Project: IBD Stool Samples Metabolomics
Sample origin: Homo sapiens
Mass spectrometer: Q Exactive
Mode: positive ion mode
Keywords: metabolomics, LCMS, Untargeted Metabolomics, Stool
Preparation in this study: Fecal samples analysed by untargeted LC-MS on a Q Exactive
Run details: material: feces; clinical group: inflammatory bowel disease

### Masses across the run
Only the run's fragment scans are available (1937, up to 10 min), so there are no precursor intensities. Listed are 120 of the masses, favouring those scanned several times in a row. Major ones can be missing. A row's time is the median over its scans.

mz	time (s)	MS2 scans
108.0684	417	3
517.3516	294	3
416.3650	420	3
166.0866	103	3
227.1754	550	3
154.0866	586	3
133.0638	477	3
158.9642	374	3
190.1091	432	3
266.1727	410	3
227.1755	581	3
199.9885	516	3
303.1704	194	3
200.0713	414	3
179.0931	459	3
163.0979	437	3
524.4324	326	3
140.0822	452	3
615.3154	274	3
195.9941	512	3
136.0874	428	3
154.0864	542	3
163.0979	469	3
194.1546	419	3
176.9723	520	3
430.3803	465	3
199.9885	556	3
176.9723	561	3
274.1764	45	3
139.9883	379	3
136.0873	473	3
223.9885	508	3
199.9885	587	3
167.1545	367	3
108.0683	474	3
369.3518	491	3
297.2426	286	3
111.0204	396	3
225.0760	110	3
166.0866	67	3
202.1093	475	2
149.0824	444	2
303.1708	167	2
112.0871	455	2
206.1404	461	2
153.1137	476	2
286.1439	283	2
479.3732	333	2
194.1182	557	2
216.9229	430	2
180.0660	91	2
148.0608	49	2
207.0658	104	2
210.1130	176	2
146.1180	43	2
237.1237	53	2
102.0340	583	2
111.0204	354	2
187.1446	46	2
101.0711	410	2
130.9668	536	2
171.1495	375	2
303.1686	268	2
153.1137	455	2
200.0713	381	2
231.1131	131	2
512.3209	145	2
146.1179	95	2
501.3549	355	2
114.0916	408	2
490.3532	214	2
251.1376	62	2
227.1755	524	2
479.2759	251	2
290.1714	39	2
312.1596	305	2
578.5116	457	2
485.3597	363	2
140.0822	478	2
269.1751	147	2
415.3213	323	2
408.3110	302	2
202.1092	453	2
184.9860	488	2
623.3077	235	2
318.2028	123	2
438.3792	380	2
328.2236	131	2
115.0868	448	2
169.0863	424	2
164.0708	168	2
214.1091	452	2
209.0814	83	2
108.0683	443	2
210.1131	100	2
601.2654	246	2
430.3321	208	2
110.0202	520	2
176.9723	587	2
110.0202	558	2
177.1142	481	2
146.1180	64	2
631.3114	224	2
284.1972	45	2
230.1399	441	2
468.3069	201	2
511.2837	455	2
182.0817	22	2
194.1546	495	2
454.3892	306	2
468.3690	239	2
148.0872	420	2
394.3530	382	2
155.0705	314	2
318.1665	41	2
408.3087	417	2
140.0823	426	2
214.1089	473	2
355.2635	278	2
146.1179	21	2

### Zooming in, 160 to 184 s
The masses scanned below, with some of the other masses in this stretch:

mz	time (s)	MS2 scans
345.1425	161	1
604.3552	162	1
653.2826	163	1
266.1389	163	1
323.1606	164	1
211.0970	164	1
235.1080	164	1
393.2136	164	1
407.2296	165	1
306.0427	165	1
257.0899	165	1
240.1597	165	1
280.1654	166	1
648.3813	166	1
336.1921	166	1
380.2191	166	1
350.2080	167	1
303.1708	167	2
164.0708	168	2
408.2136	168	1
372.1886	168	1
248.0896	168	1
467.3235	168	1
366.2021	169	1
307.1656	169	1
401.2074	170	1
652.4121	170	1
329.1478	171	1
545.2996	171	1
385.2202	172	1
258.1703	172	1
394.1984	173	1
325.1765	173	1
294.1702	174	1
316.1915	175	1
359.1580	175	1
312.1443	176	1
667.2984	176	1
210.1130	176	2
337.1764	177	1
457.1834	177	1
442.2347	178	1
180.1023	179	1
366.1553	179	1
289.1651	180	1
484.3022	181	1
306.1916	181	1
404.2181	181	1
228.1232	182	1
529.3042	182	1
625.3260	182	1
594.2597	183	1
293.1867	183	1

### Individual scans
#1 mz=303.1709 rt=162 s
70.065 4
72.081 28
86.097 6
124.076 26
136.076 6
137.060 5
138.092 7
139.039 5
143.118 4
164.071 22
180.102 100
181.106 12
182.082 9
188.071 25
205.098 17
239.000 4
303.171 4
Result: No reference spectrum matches. Candidate ion formulas, none certain: C17H23N2O3+, score 0.73. If right, neutral C17H22N2O3, [M+H]+. If C17H23N2O3+: assigned ions: 205.098 C11H13N2O2+, 188.071 C11H10NO2+, 182.082 C9H12NO3+, 180.102 C10H14NO2+, 164.071 C9H10NO2+, 139.039 C7H7O3+, 138.092 C8H12NO+, 137.060 C8H9O2+, 136.076 C8H10NO+, 124.076 C7H10NO+, 86.097 C5H12N+, 72.081 C4H10N+.

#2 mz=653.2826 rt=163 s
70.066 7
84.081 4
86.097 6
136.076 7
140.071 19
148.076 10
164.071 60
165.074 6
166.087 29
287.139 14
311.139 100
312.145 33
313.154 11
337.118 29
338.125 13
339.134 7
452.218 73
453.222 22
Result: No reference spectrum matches. Formula: undetermined. By mass alone: 166.087 C9H12NO2+, 140.071 C7H10NO2+, 136.076 C8H10NO+, 86.097 C5H12N+, 70.066 C4H8N+.

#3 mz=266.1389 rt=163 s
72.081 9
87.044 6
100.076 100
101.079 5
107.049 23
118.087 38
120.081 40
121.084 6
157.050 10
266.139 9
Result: The ion is C14H20NO4+.
Peak assignments:
266.139 C14H20NO4+ (precursor)
157.050 C7H9O4+
120.081 C8H10N+
118.087 C5H12NO2+
107.049 C7H7O+
100.076 C5H10NO+
87.044 C4H7O2+
72.081 C4H10N+

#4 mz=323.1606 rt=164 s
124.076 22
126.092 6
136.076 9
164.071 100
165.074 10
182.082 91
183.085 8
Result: Ion formula probably C16H23N2O5+.
Peak assignments:
182.082 C9H12NO3+
164.071 C9H10NO2+
136.076 C8H10NO+
126.092 C7H12NO+
124.076 C7H10NO+

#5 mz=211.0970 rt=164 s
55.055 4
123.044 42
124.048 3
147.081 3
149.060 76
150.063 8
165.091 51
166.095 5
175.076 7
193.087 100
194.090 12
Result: C11H15O4+; most likely C11H14O4 as [M+H]+. No structure assigned.
Peak assignments:
193.087 C11H13O3+ loss of H2O
175.076 C11H11O2+ loss of 2 H2O
165.091 C10H13O2+ loss of CH2O2
149.060 C9H9O2+ loss of C2H6O2
123.044 C7H7O2+ loss of C4H8O2
Structure candidates for C11H14O4 [M+H]+, most likely first:
42% O=C(O)CCCCc1cc(O)cc(O)c1
8% 5-34DiHydroxyPhenylValeric acid, O=C(O)CCCCc1ccc(O)c(O)c1
50% none of these

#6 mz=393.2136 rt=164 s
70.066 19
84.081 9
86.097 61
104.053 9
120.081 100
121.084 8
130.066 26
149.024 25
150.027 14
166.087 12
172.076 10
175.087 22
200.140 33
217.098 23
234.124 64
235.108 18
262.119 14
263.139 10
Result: [M+H]+ of C19H28N4O5; a weak lead is Asn-Phe-Leu, CC(C)CC(NC(=O)C(Cc1ccccc1)NC(=O)C(N)CC(N)=O)C(=O)O or something close to it. Likely class: Polypeptides.
Peak assignments:
263.139 C14H19N2O3+
262.119 C13H16N3O3+
235.108 C12H15N2O3+
234.124 C12H16N3O2+
217.098 C12H13N2O2+
200.140 C9H18N3O2+
175.087 C10H11N2O+
172.076 C11H10NO+
166.087 C9H12NO2+
149.024 C8H5O3+
130.066 C9H8N+
120.081 C8H10N+
86.097 C5H12N+
84.081 C5H10N+
70.066 C4H8N+
Structure candidates for C19H28N4O5 [M+H]+, most likely first:
32% Asn-Phe-Leu, CC(C)CC(NC(=O)C(Cc1ccccc1)NC(=O)C(N)CC(N)=O)C(=O)O
9% Asn-Phe-Ile, CCC(C)C(NC(=O)C(Cc1ccccc1)NC(=O)C(N)CC(N)=O)C(=O)O
59% none of these

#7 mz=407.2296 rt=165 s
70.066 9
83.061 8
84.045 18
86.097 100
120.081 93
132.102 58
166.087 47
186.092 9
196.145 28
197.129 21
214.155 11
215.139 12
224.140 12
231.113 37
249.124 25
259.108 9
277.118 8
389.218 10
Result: [M+H]+ of C20H30N4O5; a weak lead is Gln-Leu-Phe, CC(C)CC(NC(=O)C(N)CCC(N)=O)C(=O)NC(Cc1ccccc1)C(=O)O or something close to it. Likely class: Polypeptides.
Peak assignments:
389.218 C20H29N4O4+ loss of H2O
277.118 C14H17N2O4+
259.108 C14H15N2O3+
249.124 C13H17N2O3+
231.113 C13H15N2O2+
224.140 C11H18N3O2+
215.139 C10H19N2O3+
214.155 C10H20N3O2+
197.129 C10H17N2O2+
196.145 C10H18N3O+
186.092 C12H12NO+
166.087 C9H12NO2+
132.102 C6H14NO2+
120.081 C8H10N+
86.097 C5H12N+
84.045 C4H6NO+
83.061 C4H7N2+
70.066 C4H8N+

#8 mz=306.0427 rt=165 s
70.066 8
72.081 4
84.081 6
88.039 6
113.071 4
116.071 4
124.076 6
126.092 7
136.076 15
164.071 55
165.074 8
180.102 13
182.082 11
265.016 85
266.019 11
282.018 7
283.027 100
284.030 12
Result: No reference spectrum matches. Formula: undetermined. By mass alone: 136.076 C8H10NO+, 88.039 C3H6NO2+, 84.081 C5H10N+, 70.066 C4H8N+. Commonly read as 136.076 (tyrosine immonium), though other structures fit.

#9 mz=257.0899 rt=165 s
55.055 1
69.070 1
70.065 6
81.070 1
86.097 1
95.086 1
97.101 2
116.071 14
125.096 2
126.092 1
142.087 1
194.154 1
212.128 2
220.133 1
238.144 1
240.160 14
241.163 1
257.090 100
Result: [M+Na]+ of C12H14N2O3; best candidate, uncertain: 4-(2-hydroxyethyl)-6,7-dimethyl-1H-quinoxaline-2,3-dione, Cc1cc2[nH]c(=O)c(=O)n(CCO)c2cc1C. This ion alone may not settle the call.
Peak assignments:
257.090 C12H14N2NaO3+ (precursor)
142.087 C7H12NO2+
126.092 C7H12NO+
125.096 C8H13O+
116.071 C5H10NO2+
95.086 C7H11+
81.070 C6H9+
70.065 C4H8N+
69.070 C5H9+
55.055 C4H7+

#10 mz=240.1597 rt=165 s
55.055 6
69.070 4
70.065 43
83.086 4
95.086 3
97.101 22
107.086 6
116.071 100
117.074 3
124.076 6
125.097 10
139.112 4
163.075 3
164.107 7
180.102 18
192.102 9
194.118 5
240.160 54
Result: Level 3: related to the [M+H-H2O]+ ion of 3-hydroxylauroyl proline, CCCCCCCCCC(O)CC(=O)N1CCCC1C(=O)O, with -C4H8 (-56.0626 Da). That gives C13H22NO3+. The formula is firmer than the structure.
Peak assignments:
240.160 C13H22NO3+ (precursor)
125.097 C8H13O+
116.071 C5H10NO2+
107.086 C8H11+
97.101 C7H13+
95.086 C7H11+
83.086 C6H11+
70.065 C4H8N+
69.070 C5H9+
55.055 C4H7+

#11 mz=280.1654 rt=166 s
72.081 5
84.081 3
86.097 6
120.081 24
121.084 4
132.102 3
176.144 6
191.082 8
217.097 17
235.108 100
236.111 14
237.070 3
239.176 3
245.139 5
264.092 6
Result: Ion formula probably C14H22N3O3+.
Peak assignments:
235.108 C12H15N2O3+ loss of C2H7N
217.097 C12H13N2O2+
191.082 C10H11N2O2+ loss of C4H11NO
176.144 C12H18N+
120.081 C8H10N+
86.097 C5H12N+
72.081 C4H10N+

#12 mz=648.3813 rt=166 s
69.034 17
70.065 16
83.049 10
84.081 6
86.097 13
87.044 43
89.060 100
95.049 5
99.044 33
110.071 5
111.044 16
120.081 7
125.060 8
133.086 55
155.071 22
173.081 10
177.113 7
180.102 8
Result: C28H58NO15+; most likely C28H54O15 as [M+NH4]+. No structure assigned.
Peak assignments:
180.102 C10H14NO2+
177.113 C8H17O4+
173.081 C8H13O4+
155.071 C8H11O3+
133.086 C6H13O3+
125.060 C7H9O2+
111.044 C6H7O2+
99.044 C5H7O2+
95.049 C6H7O+
89.060 C4H9O2+
87.044 C4H7O2+
83.049 C5H7O+
69.034 C4H5O+

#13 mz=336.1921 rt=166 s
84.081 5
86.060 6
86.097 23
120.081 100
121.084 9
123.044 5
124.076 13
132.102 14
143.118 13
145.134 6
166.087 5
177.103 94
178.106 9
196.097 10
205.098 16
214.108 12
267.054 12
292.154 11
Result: C17H26N3O4+; most likely C17H25N3O4 as [M+H]+. No structure assigned.
Peak assignments:
292.154 C16H22NO4+ loss of CH4N2
214.108 C10H16NO4+
205.098 C11H13N2O2+
196.097 C10H14NO3+
177.103 C10H13N2O+
166.087 C9H12NO2+
145.134 C7H17N2O+
143.118 C7H15N2O+
132.102 C6H14NO2+
124.076 C7H10NO+
123.044 C7H7O2+
120.081 C8H10N+
86.097 C5H12N+
86.060 C4H8NO+
84.081 C5H10N+
Structure candidates for C17H25N3O4 [M+H]+, most likely first:
14% Gly-Phe-Ile, CCC(C)C(NC(=O)C(Cc1ccccc1)NC(=O)CN)C(=O)O
13% Gly-Phe-Leu, CC(C)CC(NC(=O)C(Cc1ccccc1)NC(=O)CN)C(=O)O
4% Phe-Gly-Leu, CC(C)CC(NC(=O)CNC(=O)C(N)Cc1ccccc1)C(=O)O
3% Phe-Gly-Ile, CCC(C)C(NC(=O)CNC(=O)C(N)Cc1ccccc1)C(=O)O
66% none of these

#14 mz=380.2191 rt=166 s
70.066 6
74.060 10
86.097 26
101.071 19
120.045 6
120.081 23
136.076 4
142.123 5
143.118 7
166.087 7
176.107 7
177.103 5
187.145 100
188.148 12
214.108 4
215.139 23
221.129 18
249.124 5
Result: C19H30N3O5+; most likely C19H29N3O5 as [M+H]+. No structure assigned.
Peak assignments:
249.124 C13H17N2O3+
221.129 C12H17N2O2+
215.139 C10H19N2O3+
214.108 C10H16NO4+
187.145 C9H19N2O2+
177.103 C10H13N2O+
176.107 C11H14NO+
166.087 C9H12NO2+
143.118 C7H15N2O+
142.123 C8H16NO+
136.076 C8H10NO+
120.081 C8H10N+
120.045 C7H6NO+
101.071 C4H9N2O+
86.097 C5H12N+
74.060 C3H8NO+
70.066 C4H8N+
Structure candidates for C19H29N3O5 [M+H]+, most likely first:
44% Thr-Ile-Phe, CCC(C)C(NC(=O)C(N)C(C)O)C(=O)NC(Cc1ccccc1)C(=O)O
7% Thr-Leu-Phe, CC(C)CC(NC(=O)C(N)C(C)O)C(=O)NC(Cc1ccccc1)C(=O)O
49% none of these

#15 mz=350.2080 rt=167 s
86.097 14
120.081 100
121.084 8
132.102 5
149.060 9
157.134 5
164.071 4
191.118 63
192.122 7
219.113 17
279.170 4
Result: C18H28N3O4+; most likely C18H27N3O4 as [M+H]+. No structure assigned.
Peak assignments:
219.113 C12H15N2O2+
191.118 C11H15N2O+
157.134 C8H17N2O+
149.060 C9H9O2+
132.102 C6H14NO2+
120.081 C8H10N+
86.097 C5H12N+
Structure candidates for C18H27N3O4 [M+H]+, most likely first:
16% Ala-Phe-Leu, CC(C)CC(NC(=O)C(Cc1ccccc1)NC(=O)C(C)N)C(=O)O
12% Ala-Phe-Ile, CCC(C)C(NC(=O)C(Cc1ccccc1)NC(=O)C(C)N)C(=O)O
72% none of these

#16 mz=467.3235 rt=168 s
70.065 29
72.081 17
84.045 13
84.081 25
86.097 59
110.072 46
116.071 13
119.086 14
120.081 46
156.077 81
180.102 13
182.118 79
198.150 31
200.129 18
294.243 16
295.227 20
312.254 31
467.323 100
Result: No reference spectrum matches. Candidate ion formulas, none certain: C24H43N4O5+, score 0.66. If right, neutral C24H42N4O5, [M+H]+. If C24H43N4O5+: fragments: 312.254 C18H34NO3+, 295.227 C18H31O3+, 294.243 C18H32NO2+, 200.129 C10H18NO3+, 198.150 C11H20NO2+, 182.118 C10H16NO2+, 180.102 C10H14NO2+, 156.077 C6H10N3O2+, 120.081 C8H10N+, 119.086 C9H11+, 116.071 C5H10NO2+, 110.072 C5H8N3+, 86.097 C5H12N+, 84.081 C5H10N+, 84.045 C4H6NO+, 72.081 C4H10N+, 70.065 C4H8N+.

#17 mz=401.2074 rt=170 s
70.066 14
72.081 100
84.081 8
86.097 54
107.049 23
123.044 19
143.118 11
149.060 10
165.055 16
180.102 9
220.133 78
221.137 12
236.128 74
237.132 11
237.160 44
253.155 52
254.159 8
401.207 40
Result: C22H29N2O5+; most likely C22H28N2O5 as [M+H]+. No structure assigned.
Peak assignments:
401.207 C22H29N2O5+ (precursor)
253.155 C13H21N2O3+
237.160 C13H21N2O2+
236.128 C13H18NO3+
220.133 C13H18NO2+
180.102 C10H14NO2+
165.055 C9H9O3+
149.060 C9H9O2+
143.118 C7H15N2O+
123.044 C7H7O2+
107.049 C7H7O+
86.097 C5H12N+
84.081 C5H10N+
72.081 C4H10N+
70.066 C4H8N+
Structure candidates for C22H28N2O5 [M+H]+, most likely first:
22% O=C(CCc1ccc(O)cc1)NCCCCNC(=O)CCc1ccc(O)c(O)c1 (in silico)
78% none of these

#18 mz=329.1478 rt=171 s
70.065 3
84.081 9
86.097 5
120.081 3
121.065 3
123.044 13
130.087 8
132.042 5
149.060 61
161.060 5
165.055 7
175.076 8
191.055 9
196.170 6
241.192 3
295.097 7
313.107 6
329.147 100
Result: The ion is C16H22N2NaO4+. This ion alone may not settle the call.
Peak assignments:
329.147 C16H22N2NaO4+ (precursor)
191.055 C8H10NNaO3+•
175.076 C11H11O2+
165.055 C9H9O3+
161.060 C10H9O2+
149.060 C9H9O2+
132.042 C6H7NNaO+
130.087 C6H12NO2+
123.044 C7H7O2+
121.065 C8H9O+
120.081 C8H10N+
86.097 C5H12N+
84.081 C5H10N+
70.065 C4H8N+

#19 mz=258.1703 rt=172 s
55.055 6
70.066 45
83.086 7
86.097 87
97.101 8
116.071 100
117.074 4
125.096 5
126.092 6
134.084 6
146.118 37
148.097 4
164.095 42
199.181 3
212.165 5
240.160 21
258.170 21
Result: C13H24NO4+; most likely C13H23NO4 as [M+H]+. No structure assigned. Likely class: Carboxylic acids and derivatives.
Peak assignments:
258.170 C13H24NO4+ (precursor)
240.160 C13H22NO3+ loss of H2O
212.165 C12H22NO2+ loss of CH2O2
148.097 C6H14NO3+
146.118 C7H16NO2+
126.092 C7H12NO+
125.096 C8H13O+
116.071 C5H10NO2+
97.101 C7H13+
86.097 C5H12N+
83.086 C6H11+
70.066 C4H8N+
55.055 C4H7+
Structure candidates for C13H23NO4 [M+H]+, most likely first:
15% CCCCCC(O)CC(=O)N1CCCC1C(=O)O (in silico)
85% none of these

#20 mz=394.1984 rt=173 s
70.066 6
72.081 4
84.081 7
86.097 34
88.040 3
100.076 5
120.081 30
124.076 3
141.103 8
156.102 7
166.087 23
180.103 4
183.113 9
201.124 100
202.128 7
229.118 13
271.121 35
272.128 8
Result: C19H28N3O6+; most likely C19H27N3O6 as [M+H]+. No structure assigned.
Peak assignments:
272.128 C16H18NO3+
271.121 C16H17NO3+•
229.118 C10H17N2O4+
201.124 C9H17N2O3+
183.113 C9H15N2O2+
180.103 C10H14NO2+
166.087 C9H12NO2+
156.102 C8H14NO2+
141.103 C7H13N2O+
120.081 C8H10N+
100.076 C5H10NO+
86.097 C5H12N+
84.081 C5H10N+
70.066 C4H8N+
Structure candidates for C19H27N3O6 [M+H]+, most likely first:
52% Asp-Ile-Phe, CCC(C)C(NC(=O)C(N)CC(=O)O)C(=O)NC(Cc1ccccc1)C(=O)O
7% Asp-Leu-Phe, CC(C)CC(NC(=O)C(N)CC(=O)O)C(=O)NC(Cc1ccccc1)C(=O)O
41% none of these

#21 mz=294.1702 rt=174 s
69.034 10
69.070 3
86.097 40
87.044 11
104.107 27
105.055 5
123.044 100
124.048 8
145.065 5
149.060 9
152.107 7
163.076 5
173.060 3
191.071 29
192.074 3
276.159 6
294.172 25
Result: The ion is C16H24NO4+. Likely class: Phenols.
Peak assignments:
294.172 C16H24NO4+ (precursor)
276.159 C16H22NO3+ loss of H2O
191.071 C11H11O3+
163.076 C10H11O2+
152.107 C9H14NO+
149.060 C9H9O2+
145.065 C10H9O+
123.044 C7H7O2+
105.055 C4H9O3+
104.107 C5H14NO+
87.044 C4H7O2+
86.097 C5H12N+
69.034 C4H5O+

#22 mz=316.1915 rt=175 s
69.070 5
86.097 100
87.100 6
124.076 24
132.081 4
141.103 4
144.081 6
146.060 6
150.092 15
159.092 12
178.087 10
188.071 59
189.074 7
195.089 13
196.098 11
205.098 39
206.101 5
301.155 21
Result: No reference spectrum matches. Formula: undetermined. By mass alone: 150.092 C9H12NO+, 144.081 C10H10N+, 124.076 C7H10NO+, 86.097 C5H12N+, 69.070 C5H9+. Commonly read as 86.097 (leucine or isoleucine immonium), though other structures fit.

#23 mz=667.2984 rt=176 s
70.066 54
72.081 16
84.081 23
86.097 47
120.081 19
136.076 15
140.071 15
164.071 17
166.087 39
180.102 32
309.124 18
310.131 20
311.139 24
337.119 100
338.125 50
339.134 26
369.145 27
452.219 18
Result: Ion formula probably C34H43N4O10+.
Peak assignments:
452.219 C25H30N3O5+
369.145 C20H21N2O5+
339.134 C19H19N2O4+
337.119 C19H17N2O4+
311.139 C18H19N2O3+
310.131 C18H18N2O3+•
309.124 C18H17N2O3+
180.102 C10H14NO2+
166.087 C9H12NO2+
164.071 C9H10NO2+
140.071 C7H10NO2+
136.076 C8H10NO+
120.081 C8H10N+
86.097 C5H12N+
84.081 C5H10N+
72.081 C4H10N+
70.066 C4H8N+

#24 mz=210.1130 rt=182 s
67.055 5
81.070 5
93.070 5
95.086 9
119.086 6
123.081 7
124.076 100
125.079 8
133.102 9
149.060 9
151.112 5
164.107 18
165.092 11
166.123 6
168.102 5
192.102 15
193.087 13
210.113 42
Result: C11H16NO3+; most likely C11H15NO3 as [M+H]+. No structure assigned.
Peak assignments:
210.113 C11H16NO3+ (precursor)
193.087 C11H13O3+ loss of NH3
192.102 C11H14NO2+ loss of H2O
168.102 C9H14NO2+ loss of C2H2O
166.123 C10H16NO+ loss of CO2
165.092 C10H13O2+ loss of CH3NO
164.107 C10H14NO+ loss of CH2O2
151.112 C10H15O+ loss of CHNO2
149.060 C9H9O2+ loss of C2H7NO
133.102 C10H13+ loss of CH3NO3
124.076 C7H10NO+ loss of C4H6O2
123.081 C8H11O+ loss of C3H5NO2
119.086 C9H11+ loss of C2H5NO3
95.086 C7H11+
93.070 C7H9+
81.070 C6H9+
67.055 C5H7+

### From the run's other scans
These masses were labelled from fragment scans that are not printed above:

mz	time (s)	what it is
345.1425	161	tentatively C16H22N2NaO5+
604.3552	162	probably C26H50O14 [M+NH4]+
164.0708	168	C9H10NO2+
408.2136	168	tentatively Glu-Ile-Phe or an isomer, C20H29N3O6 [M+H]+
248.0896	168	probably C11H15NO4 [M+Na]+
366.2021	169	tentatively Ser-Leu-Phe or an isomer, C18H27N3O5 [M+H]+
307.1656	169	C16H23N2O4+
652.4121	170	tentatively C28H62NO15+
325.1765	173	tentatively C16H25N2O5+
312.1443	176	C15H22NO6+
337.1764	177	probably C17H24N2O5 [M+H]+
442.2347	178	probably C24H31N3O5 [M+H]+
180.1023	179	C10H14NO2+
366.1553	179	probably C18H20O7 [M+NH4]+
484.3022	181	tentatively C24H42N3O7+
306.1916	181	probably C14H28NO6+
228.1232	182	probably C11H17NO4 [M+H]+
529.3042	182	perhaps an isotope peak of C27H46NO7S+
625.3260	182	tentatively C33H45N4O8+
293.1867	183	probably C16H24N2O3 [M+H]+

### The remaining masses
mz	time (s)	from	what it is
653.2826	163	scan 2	not assigned
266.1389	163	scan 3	C14H20NO4+
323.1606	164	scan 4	tentatively C16H23N2O5+
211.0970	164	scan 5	probably C11H14O4 [M+H]+
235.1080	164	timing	probably [M+H]+ of the molecule that gives 257.0899 (C12H14N2O3)
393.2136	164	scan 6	tentatively Asn-Phe-Leu or an isomer, C19H28N4O5 [M+H]+
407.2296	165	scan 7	tentatively Gln-Leu-Phe or an isomer, C20H30N4O5 [M+H]+
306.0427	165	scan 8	not assigned
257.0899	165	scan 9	tentatively 4-(2-hydroxyethyl)-6,7-dimethyl-1H-quinoxaline-2,3-dione, C12H14N2O3 [M+Na]+
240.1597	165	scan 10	C13H22NO3+
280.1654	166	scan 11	tentatively C14H22N3O3+
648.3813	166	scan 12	probably C28H54O15 [M+NH4]+
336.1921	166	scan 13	probably C17H25N3O4 [M+H]+
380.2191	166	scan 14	probably C19H29N3O5 [M+H]+
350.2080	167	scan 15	probably C18H27N3O4 [M+H]+
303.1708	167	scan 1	not assigned
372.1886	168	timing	probably [M+Na]+ of the molecule that gives 350.2080 (C18H27N3O4)
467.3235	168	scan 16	not assigned
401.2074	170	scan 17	probably C22H28N2O5 [M+H]+
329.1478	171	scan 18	probably C16H22N2NaO4+
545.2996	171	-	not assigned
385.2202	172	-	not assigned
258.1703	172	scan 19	probably C13H23NO4 [M+H]+
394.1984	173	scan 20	probably C19H27N3O6 [M+H]+
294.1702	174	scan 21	C16H24NO4+
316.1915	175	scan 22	not assigned
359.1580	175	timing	probably [M+Na]+ of the molecule that gives 337.1764 (C17H24N2O5)
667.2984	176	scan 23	tentatively C34H43N4O10+
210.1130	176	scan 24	probably C11H15NO3 [M+H]+
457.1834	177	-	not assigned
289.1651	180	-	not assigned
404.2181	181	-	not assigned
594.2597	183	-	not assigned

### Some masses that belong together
- At 165 s, 2 masses probably come from one molecule, tentatively 4-(2-hydroxyethyl)-6,7-dimethyl-1H-quinoxaline-2,3-dione (C12H14N2O3): 257.0899 [M+Na]+ and 235.1080 [M+H]+.
- At 167 s, 2 masses probably come from one molecule, C18H27N3O4: 350.2080 [M+H]+ and 372.1886 [M+Na]+.
- At 177 s, 2 masses probably come from one molecule, C17H24N2O5: 337.1764 [M+H]+ and 359.1580 [M+Na]+.